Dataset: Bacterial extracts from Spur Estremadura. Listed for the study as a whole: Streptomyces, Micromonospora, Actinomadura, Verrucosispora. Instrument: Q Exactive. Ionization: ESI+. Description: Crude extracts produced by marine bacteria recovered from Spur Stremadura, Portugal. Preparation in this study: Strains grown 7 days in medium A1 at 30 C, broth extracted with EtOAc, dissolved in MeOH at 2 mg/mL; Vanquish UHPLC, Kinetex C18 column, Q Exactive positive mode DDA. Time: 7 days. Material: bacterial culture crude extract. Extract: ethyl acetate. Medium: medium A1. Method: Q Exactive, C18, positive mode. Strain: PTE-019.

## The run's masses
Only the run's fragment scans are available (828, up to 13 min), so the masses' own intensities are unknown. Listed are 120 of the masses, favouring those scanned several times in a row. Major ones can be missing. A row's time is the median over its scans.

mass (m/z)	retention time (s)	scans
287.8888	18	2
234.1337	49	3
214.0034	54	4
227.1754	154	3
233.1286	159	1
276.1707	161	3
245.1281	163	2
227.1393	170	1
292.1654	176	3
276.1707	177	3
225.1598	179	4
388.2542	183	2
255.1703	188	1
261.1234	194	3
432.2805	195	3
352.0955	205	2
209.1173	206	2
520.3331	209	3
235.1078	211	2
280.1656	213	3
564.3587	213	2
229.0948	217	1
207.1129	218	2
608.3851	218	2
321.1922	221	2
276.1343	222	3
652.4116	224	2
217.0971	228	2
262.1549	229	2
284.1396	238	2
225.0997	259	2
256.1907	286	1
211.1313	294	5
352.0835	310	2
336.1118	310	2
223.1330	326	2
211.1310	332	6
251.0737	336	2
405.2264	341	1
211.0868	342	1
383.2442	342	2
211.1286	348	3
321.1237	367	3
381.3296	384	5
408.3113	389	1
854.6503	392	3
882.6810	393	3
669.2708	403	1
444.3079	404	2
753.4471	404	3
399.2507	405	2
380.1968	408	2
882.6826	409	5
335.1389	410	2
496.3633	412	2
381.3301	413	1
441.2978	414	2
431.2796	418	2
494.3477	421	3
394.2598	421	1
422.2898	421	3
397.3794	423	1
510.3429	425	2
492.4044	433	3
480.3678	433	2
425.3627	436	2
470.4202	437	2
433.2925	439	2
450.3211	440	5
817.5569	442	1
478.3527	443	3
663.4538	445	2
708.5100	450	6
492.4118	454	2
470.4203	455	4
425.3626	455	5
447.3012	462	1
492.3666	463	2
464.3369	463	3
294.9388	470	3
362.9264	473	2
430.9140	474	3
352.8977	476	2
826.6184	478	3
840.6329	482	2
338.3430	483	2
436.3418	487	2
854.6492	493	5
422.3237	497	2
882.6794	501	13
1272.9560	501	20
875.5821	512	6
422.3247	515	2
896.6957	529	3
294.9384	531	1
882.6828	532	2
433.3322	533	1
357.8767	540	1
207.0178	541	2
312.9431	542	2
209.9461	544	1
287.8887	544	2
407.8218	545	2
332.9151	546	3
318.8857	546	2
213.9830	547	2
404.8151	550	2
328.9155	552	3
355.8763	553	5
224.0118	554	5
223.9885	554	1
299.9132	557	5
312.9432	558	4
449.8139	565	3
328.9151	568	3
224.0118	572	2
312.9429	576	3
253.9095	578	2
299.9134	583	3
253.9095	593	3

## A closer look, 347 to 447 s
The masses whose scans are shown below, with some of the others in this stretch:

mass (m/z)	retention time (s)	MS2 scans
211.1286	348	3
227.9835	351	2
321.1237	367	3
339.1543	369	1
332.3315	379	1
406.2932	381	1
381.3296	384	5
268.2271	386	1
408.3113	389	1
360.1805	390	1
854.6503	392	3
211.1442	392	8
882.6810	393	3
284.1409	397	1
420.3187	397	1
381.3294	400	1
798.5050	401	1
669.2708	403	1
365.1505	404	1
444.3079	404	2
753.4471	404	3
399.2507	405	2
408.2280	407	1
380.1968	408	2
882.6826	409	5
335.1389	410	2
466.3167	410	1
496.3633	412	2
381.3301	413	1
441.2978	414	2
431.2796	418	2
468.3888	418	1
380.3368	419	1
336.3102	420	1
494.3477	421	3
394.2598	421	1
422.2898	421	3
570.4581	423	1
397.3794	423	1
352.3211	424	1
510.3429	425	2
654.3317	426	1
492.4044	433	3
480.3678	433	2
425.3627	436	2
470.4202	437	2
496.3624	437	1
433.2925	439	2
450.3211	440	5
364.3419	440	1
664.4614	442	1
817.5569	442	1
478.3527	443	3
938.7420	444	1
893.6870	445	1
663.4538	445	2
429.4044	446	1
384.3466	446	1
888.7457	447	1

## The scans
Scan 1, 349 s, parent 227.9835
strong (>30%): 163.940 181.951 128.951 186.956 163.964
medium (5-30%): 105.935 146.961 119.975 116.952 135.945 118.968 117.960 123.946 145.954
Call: Likely inorganic or metal-containing ion.

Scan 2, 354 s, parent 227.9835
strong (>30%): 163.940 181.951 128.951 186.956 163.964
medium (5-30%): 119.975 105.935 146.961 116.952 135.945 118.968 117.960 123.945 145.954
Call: Likely inorganic or metal-containing ion.

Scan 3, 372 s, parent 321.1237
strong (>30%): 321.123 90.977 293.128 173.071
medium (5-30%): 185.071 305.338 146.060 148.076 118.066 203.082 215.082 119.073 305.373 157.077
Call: Likely formula C19H16N2O3 ([M+H]+, ion C19H17N2O3+).
Peak assignments:
118.066 = C8H8N+
119.073 = C8H9N+•
146.060 = C9H8NO+
148.076 = C9H10NO+
157.077 = C10H9N2+
173.071 = C10H9N2O+
185.071 = C11H9N2O+
203.082 = C11H11N2O2+
215.082 = C12H11N2O2+
293.128 = C18H17N2O2+ loss of CO
321.123 = C19H17N2O3+ (precursor)
Candidates for C19H16N2O3 [M+H]+, with the chance of each:
COc1ccc(C=c2nc(O)c(=Cc3ccccc3)[nH]c2=O)cc1 (0.35)
other (0.65)

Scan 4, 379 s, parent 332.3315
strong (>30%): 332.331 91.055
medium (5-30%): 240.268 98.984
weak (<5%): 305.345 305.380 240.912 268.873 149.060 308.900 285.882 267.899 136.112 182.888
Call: Likely Benzyl-dimethyl-tetradecylammonium, CCCCCCCCCCCCCC[N+](C)(C)Cc1ccccc1 or a close isomer (C23H42N, [M]+). Likely class: Benzene and substituted derivatives. A better scan would help confirm this.
Peak assignments:
91.055 = C7H7+
240.268 = C16H34N+ loss of C7H8
332.331 = C23H42N+ (precursor)
Candidates, with the chance of each:
Benzyl-dimethyl-tetradecylammonium, CCCCCCCCCCCCCC[N+](C)(C)Cc1ccccc1 as [M]+ (0.31)
Piptamine(antibiotic), CCCCCCCCCCCCCCCN(C)Cc1ccccc1 as [M+H]+ (0.03)
other (0.66)

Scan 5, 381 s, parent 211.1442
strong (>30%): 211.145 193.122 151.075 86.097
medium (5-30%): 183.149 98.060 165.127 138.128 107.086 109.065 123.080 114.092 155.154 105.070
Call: Ion formula C11H19N2O2+; adduct and structure open.
Peak assignments:
86.097 = C5H12N+
98.060 = C5H8NO+
105.070 = C8H9+
107.086 = C8H11+
109.065 = C7H9O+
114.092 = C6H12NO+ loss of C5H7NO
123.080 = C8H11O+ loss of C3H8N2O
138.128 = C9H16N+ loss of C2H3NO2
151.075 = C9H11O2+ loss of C2H8N2
155.154 = C9H19N2+ loss of C2O2
183.149 = C10H19N2O+ loss of CO
211.145 = C11H19N2O2+ (precursor)

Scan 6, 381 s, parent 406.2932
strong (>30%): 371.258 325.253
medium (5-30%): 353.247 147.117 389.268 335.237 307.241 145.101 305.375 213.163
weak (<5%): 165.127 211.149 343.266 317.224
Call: Low-mass fragments fit 147.117 C11H15+, 145.101 C11H13+.

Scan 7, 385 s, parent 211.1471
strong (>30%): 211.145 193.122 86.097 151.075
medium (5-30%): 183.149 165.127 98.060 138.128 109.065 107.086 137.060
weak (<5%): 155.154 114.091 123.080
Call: Ion formula C11H19N2O2+; adduct and structure open. Likely class: Carboxylic acids and derivatives.
Peak assignments:
86.097 = C5H12N+
98.060 = C5H8NO+
107.086 = C8H11+
109.065 = C7H9O+
114.091 = C6H12NO+ loss of C5H7NO
123.080 = C8H11O+ loss of C3H8N2O
137.060 = C8H9O2+ loss of C3H10N2
138.128 = C9H16N+ loss of C2H3NO2
151.075 = C9H11O2+ loss of C2H8N2
183.149 = C10H19N2O+ loss of CO
211.145 = C11H19N2O2+ (precursor)

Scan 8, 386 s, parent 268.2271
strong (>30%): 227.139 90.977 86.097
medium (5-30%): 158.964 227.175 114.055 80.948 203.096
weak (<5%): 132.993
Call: Low-mass fragments fit 114.055 C5H8NO2+, 86.097 C5H12N+. Possible markers: 86.097 (leucine or isoleucine immonium).

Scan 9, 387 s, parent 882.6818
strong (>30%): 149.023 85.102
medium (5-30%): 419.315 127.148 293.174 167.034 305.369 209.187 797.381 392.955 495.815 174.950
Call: Low-mass fragments fit 127.148 C9H19+, 85.102 C6H13+.

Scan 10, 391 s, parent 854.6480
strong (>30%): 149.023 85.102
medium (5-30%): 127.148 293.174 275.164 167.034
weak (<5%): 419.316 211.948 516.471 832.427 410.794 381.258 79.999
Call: Low-mass fragments fit 127.148 C9H19+, 85.102 C6H13+.

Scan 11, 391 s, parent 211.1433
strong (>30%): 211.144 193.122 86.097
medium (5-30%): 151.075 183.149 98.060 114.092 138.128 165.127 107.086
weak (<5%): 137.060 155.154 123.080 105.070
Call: Low-mass fragments fit 155.154 C9H19N2+, 138.128 C9H16N+, 107.086 C8H11+, 105.070 C8H9+, 86.097 C5H12N+. Possible markers: 86.097 (leucine or isoleucine immonium).

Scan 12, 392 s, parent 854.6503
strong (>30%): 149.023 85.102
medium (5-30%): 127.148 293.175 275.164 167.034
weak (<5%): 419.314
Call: Best ion formula, uncertain: C52H88NO8+. Another ion of the same compound would help confirm this.
Peak assignments:
85.102 = C6H13+
127.148 = C9H19+
149.023 = C8H5O3+
167.034 = C8H7O4+
275.164 = C17H23O3+
293.175 = C17H25O4+
419.314 = C26H43O4+

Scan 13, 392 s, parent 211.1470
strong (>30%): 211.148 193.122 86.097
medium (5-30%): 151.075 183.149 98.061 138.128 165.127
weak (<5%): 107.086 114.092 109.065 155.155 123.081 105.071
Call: Low-mass fragments fit 107.086 C8H11+, 105.071 C8H9+.

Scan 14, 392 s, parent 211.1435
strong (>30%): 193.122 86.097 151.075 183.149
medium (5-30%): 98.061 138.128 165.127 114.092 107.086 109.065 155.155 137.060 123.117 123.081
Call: Low-mass fragments fit 155.155 C9H19N2+, 138.128 C9H16N+, 123.117 C9H15+, 123.081 C8H11O+, 107.086 C8H11+, 86.097 C5H12N+. Possible markers: 86.097 (leucine or isoleucine immonium).

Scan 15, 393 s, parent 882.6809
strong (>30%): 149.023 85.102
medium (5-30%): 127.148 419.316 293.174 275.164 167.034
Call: Low-mass fragments fit 127.148 C9H19+, 85.102 C6H13+.

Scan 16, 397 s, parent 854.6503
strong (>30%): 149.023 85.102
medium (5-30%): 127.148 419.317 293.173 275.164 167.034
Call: Best ion formula, uncertain: C52H88NO8+. Another ion of the same compound would help confirm this.
Peak assignments:
85.102 = C6H13+
127.148 = C9H19+
149.023 = C8H5O3+
167.034 = C8H7O4+
275.164 = C17H23O3+
419.317 = C26H43O4+

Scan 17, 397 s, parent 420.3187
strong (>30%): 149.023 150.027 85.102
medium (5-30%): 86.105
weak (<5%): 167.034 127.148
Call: Best ion formula, uncertain: C26H43O4+. The selected precursor is its M+1 isotope peak.

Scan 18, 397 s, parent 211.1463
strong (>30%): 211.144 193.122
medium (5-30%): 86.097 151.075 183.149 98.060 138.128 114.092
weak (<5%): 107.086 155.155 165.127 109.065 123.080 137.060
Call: Ion formula C11H19N2O2+; adduct and structure open.
Peak assignments:
86.097 = C5H12N+
98.060 = C5H8NO+
107.086 = C8H11+
109.065 = C7H9O+
114.092 = C6H12NO+ loss of C5H7NO
123.080 = C8H11O+ loss of C3H8N2O
137.060 = C8H9O2+ loss of C3H10N2
138.128 = C9H16N+ loss of C2H3NO2
151.075 = C9H11O2+ loss of C2H8N2
155.155 = C9H19N2+ loss of C2O2
183.149 = C10H19N2O+ loss of CO
211.144 = C11H19N2O2+ (precursor)

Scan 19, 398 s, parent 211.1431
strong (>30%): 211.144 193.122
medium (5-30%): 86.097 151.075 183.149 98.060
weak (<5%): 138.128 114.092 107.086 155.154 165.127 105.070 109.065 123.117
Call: Low-mass fragments fit 155.154 C9H19N2+, 138.128 C9H16N+, 123.117 C9H15+, 107.086 C8H11+, 105.070 C8H9+, 86.097 C5H12N+. Possible markers: 86.097 (leucine or isoleucine immonium).

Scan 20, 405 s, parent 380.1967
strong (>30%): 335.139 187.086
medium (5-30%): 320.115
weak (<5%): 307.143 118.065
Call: Likely formula C22H25N3O3 ([M+H]+, ion C22H26N3O3+).
Peak assignments:
187.086 = C11H11N2O+
320.115 = C19H16N2O3+•
335.139 = C20H19N2O3+ loss of C2H7N

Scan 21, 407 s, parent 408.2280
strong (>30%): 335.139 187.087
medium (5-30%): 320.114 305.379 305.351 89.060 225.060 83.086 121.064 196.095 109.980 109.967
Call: Low-mass fragments fit 89.060 C4H9O2+, 83.086 C6H11+.

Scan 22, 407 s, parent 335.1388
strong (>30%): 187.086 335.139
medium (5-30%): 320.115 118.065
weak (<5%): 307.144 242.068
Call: Likely formula C20H18N2O3 ([M+H]+, ion C20H19N2O3+).
Peak assignments:
118.065 = C8H8N+
187.086 = C11H11N2O+
307.144 = C19H19N2O2+ loss of CO
320.115 = C19H16N2O3+•
335.139 = C20H19N2O3+ (precursor)
Candidates for C20H18N2O3 [M+H]+, with the chance of each:
COc1ccc(C=c2[nH]c(=O)c(=Cc3ccccc3)n(C)c2=O)cc1 (0.08)
COc1ccc(C=c2c(O)nc(=Cc3ccccc3)c(=O)n2C)cc1 (0.08)
COc1ccc(C=c2[nH]c(=O)c(=Cc3ccccc3)nc2OC)cc1 (0.08)
other (0.76)

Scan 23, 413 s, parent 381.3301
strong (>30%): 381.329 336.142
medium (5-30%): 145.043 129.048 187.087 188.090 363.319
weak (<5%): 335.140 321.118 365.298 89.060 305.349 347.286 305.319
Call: Losses from the precursor: H2O to 363.319. Low-mass fragments fit 89.060 C4H9O2+.

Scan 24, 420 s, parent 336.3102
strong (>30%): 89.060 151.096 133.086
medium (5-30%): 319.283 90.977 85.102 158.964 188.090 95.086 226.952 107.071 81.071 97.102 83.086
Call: Likely Triethylene Glycol Monododecyl Ether, CCCCCCCCCCCCOCCOCCOCCO or a close isomer (C18H38O4, [M+NH4]+).
Peak assignments:
81.071 = C6H9+
83.086 = C6H11+
85.102 = C6H13+
95.086 = C7H11+
97.102 = C7H13+
107.071 = C4H11O3+
151.096 = C6H15O4+

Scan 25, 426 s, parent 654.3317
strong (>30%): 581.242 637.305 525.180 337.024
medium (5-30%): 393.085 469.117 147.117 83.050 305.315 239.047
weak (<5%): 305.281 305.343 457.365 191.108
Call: Tentatively CC(C)(C)c1ccc(OP2(=O)OCC3(CO2)COP(=O)(Oc2ccc(C(C)(C)C)cc2C(C)(C)C)OC3)c(C(C)(C)C)c1 (C33H50O8P2, [M+NH4]+).
Peak assignments:
83.050 = C5H7O+
147.117 = C11H15+
239.047 = C11H12O4P+
337.024 = C11H15O8P2+
393.085 = C15H23O8P2+
469.117 = C21H27O8P2+
525.180 = C25H35O8P2+
581.242 = C29H43O8P2+ loss of C4H11N
637.305 = C33H51O8P2+ loss of NH3
Candidates for C33H50O8P2 [M+NH4]+, with the chance of each:
CC(C)(C)c1ccc(OP2(=O)OCC3(CO2)COP(=O)(Oc2ccc(C(C)(C)C)cc2C(C)(C)C)OC3)c(C(C)(C)C)c1 (0.66)
other (0.34)

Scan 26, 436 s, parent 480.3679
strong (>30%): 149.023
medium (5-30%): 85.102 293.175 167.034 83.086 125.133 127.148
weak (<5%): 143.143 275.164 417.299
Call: Likely formula C28H46O5 ([M+NH4]+, ion C28H50NO5+).
Peak assignments:
83.086 = C6H11+
85.102 = C6H13+
125.133 = C9H17+
127.148 = C9H19+
149.023 = C8H5O3+
167.034 = C8H7O4+
293.175 = C17H25O4+

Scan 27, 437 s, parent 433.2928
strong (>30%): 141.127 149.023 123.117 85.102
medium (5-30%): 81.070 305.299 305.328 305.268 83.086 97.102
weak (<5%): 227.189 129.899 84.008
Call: Low-mass fragments fit 123.117 C9H15+, 97.102 C7H13+, 85.102 C6H13+, 83.086 C6H11+, 81.070 C6H9+.

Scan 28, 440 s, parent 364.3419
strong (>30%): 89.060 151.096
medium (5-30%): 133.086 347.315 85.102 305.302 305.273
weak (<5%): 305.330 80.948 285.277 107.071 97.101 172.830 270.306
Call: Tentatively 2-[2-(2-tetradecoxyethoxy)ethoxy]ethanol, CCCCCCCCCCCCCCOCCOCCOCCO or a related isomer (C20H42O4, [M+NH4]+).
Peak assignments:
85.102 = C6H13+
151.096 = C6H15O4+
347.315 = C20H43O4+ loss of NH3

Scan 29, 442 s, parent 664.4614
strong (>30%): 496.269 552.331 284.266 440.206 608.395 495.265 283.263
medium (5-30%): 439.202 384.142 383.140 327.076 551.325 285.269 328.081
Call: Best ion formula, uncertain: C42H64O4P+. The selected precursor is its M+1 isotope peak.

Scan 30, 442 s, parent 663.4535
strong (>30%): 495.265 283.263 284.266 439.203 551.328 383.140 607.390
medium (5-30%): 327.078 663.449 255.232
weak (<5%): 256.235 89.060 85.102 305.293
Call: Tentatively Tris(2,4-di-tert-butylphenyl)phosphate, CC(C)(C)c1ccc(OP(=O)(Oc2ccc(C(C)(C)C)cc2C(C)(C)C)Oc2ccc(C(C)(C)C)cc2C(C)(C)C)c(C(C)(C)C)c1 or a related isomer (C42H63O4P, [M+H]+).
Peak assignments:
327.078 = C18H16O4P+
383.140 = C22H24O4P+
439.203 = C26H32O4P+
495.265 = C30H40O4P+
551.328 = C34H48O4P+
607.390 = C38H56O4P+ loss of C4H8
663.449 = C42H64O4P+ (precursor)
Candidates for C42H63O4P [M+H]+, with the chance of each:
Tris(2,4-di-tert-butylphenyl)phosphate, CC(C)(C)c1ccc(OP(=O)(Oc2ccc(C(C)(C)C)cc2C(C)(C)C)Oc2ccc(C(C)(C)C)cc2C(C)(C)C)c(C(C)(C)C)c1 (0.20)
tris(3,5-ditert-butylphenyl) phosphate, CC(C)(C)c1cc(OP(=O)(Oc2cc(C(C)(C)C)cc(C(C)(C)C)c2)Oc2cc(C(C)(C)C)cc(C(C)(C)C)c2)cc(C(C)(C)C)c1 (0.04)
other (0.76)

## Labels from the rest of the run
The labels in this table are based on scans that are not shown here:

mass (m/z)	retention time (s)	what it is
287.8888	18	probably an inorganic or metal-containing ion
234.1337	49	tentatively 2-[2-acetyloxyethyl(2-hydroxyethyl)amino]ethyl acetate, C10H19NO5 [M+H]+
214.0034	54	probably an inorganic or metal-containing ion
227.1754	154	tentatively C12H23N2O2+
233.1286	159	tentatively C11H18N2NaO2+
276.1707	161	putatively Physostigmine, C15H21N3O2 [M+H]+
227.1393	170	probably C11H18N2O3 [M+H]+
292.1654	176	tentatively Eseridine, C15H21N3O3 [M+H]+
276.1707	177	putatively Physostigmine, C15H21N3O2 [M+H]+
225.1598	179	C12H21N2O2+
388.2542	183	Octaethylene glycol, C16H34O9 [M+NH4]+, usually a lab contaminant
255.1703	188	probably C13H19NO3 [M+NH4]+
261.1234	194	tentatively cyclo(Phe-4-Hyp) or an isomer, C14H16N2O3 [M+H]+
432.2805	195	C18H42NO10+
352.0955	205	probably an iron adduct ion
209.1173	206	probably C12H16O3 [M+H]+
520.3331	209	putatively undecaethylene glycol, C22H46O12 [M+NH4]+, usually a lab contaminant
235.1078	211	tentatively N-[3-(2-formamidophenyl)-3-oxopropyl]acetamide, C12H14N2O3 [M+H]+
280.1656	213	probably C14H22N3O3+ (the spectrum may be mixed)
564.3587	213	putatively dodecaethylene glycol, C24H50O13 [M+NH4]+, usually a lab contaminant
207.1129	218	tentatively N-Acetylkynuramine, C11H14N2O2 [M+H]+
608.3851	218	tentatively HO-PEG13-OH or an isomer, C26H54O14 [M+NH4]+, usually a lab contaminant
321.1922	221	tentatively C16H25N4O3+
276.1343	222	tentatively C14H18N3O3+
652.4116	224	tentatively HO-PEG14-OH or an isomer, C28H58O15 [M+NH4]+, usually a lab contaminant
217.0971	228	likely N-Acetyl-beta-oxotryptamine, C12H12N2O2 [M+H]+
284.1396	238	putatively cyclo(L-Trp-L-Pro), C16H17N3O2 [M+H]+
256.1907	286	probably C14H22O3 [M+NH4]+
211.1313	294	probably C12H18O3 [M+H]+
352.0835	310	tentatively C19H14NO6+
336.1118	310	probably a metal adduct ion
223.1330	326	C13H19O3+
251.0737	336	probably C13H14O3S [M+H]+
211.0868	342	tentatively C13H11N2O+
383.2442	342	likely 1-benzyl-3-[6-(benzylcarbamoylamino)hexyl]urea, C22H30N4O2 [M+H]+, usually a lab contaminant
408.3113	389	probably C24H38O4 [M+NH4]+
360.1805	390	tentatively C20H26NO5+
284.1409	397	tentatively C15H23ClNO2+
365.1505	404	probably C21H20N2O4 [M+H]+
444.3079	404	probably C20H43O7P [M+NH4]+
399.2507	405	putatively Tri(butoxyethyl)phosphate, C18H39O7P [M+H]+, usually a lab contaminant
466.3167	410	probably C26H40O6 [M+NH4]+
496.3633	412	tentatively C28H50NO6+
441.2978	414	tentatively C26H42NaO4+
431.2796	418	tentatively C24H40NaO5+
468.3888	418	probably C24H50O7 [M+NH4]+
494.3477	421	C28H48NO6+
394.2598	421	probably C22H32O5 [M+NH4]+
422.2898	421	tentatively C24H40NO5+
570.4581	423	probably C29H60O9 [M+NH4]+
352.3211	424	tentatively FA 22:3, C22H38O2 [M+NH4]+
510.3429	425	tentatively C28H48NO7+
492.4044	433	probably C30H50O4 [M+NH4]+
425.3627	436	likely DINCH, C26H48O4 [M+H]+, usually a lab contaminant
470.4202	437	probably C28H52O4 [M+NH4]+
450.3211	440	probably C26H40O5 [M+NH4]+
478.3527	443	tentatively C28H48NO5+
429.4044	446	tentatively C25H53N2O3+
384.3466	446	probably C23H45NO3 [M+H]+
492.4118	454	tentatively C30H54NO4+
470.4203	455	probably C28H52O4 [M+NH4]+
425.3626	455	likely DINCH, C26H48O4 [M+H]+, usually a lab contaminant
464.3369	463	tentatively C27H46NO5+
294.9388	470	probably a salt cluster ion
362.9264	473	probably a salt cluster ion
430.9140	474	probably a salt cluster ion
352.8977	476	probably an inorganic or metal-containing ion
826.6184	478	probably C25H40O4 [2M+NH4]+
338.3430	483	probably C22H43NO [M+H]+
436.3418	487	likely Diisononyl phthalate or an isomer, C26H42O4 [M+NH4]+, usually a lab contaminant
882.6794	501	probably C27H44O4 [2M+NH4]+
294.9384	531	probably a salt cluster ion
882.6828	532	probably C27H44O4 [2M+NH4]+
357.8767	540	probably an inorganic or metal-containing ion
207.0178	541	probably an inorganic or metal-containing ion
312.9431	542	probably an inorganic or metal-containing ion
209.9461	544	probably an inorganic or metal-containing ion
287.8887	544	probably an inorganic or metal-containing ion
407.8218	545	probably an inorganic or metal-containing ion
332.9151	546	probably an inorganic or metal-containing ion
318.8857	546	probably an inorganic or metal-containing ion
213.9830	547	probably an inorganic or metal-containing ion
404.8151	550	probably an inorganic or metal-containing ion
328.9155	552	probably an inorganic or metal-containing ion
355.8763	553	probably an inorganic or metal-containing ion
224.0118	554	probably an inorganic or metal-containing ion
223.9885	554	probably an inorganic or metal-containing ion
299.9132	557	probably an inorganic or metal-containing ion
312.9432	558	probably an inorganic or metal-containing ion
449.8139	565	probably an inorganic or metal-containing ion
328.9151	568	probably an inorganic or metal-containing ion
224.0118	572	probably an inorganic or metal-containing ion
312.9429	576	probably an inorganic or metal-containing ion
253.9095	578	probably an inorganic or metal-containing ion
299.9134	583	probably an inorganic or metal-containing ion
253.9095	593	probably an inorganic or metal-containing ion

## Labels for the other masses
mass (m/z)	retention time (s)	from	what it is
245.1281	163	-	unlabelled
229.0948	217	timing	probably [M+Na]+ of the molecule that gives 207.1129 (tentatively N-Acetylkynuramine)
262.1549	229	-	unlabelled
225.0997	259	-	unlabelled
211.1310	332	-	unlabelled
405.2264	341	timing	probably [M+Na]+ of the molecule that gives 383.2442 (C22H30N4O2), usually a lab contaminant
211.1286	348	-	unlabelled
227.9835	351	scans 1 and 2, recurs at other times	probably an inorganic or metal-containing ion (perhaps background, or a peak's tail)
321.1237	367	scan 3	probably C19H16N2O3 [M+H]+
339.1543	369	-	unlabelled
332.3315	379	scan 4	likely Benzyl-dimethyl-tetradecylammonium or an isomer, C23H42N [M]+, usually a lab contaminant
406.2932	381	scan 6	unlabelled
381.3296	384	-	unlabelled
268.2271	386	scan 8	unlabelled
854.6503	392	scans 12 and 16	tentatively C52H88NO8+
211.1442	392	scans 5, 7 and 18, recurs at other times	C11H19N2O2+ (perhaps background, or a peak's tail)
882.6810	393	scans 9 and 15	unlabelled
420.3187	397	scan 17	perhaps an isotope peak of C26H43O4+
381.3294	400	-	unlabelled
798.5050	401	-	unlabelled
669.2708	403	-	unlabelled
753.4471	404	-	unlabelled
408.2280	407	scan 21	unlabelled
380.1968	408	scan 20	probably C22H25N3O3 [M+H]+
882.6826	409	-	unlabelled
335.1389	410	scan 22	probably C20H18N2O3 [M+H]+
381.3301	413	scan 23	unlabelled
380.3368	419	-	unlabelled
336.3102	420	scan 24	likely Triethylene Glycol Monododecyl Ether or an isomer, C18H38O4 [M+NH4]+, usually a lab contaminant
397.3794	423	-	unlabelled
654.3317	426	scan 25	tentatively CC(C)(C)c1ccc(OP2(=O)OCC3(CO2)COP(=O)(Oc2ccc(C(C)(C)C)cc2C(C)(C)C)OC3)c(C(C)(C)C)c1, C33H50O8P2 [M+NH4]+, usually a lab contaminant
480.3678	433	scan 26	probably C28H46O5 [M+NH4]+
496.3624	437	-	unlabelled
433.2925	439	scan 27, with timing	probably [M+H]+ of the molecule that gives 450.3211 (C26H40O5)
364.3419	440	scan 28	tentatively 2-[2-(2-tetradecoxyethoxy)ethoxy]ethanol or an isomer, C20H42O4 [M+NH4]+, usually a lab contaminant
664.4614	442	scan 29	perhaps an isotope peak of C42H64O4P+
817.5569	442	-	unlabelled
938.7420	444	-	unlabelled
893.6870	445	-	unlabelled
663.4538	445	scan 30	tentatively Tris(2,4-di-tert-butylphenyl)phosphate or an isomer, C42H63O4P [M+H]+, usually a lab contaminant
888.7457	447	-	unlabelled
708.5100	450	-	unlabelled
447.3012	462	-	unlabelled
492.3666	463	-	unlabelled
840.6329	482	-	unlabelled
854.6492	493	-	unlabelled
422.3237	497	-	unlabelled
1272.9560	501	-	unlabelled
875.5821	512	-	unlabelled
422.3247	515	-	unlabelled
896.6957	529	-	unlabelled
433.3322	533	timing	probably [M+H]+ of the molecule that gives 882.6828 (C27H44O4)

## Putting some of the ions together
- At 218 s, 2 masses probably come from one molecule, tentatively N-Acetylkynuramine (C11H14N2O2): 207.1129 [M+H]+ and 229.0948 [M+Na]+.
- At 342 s, 2 masses probably come from one molecule, likely 1-benzyl-3-[6-(benzylcarbamoylamino)hexyl]urea (C22H30N4O2), usually a lab contaminant: 383.2442 [M+H]+ and 405.2264 [M+Na]+.
- At 440 s, 2 masses probably come from one molecule, C26H40O5: 450.3211 [M+NH4]+ and 433.2925 [M+H]+.
- At 532 s, 2 masses probably come from one molecule, C27H44O4: 882.6828 [2M+NH4]+ and 433.3322 [M+H]+.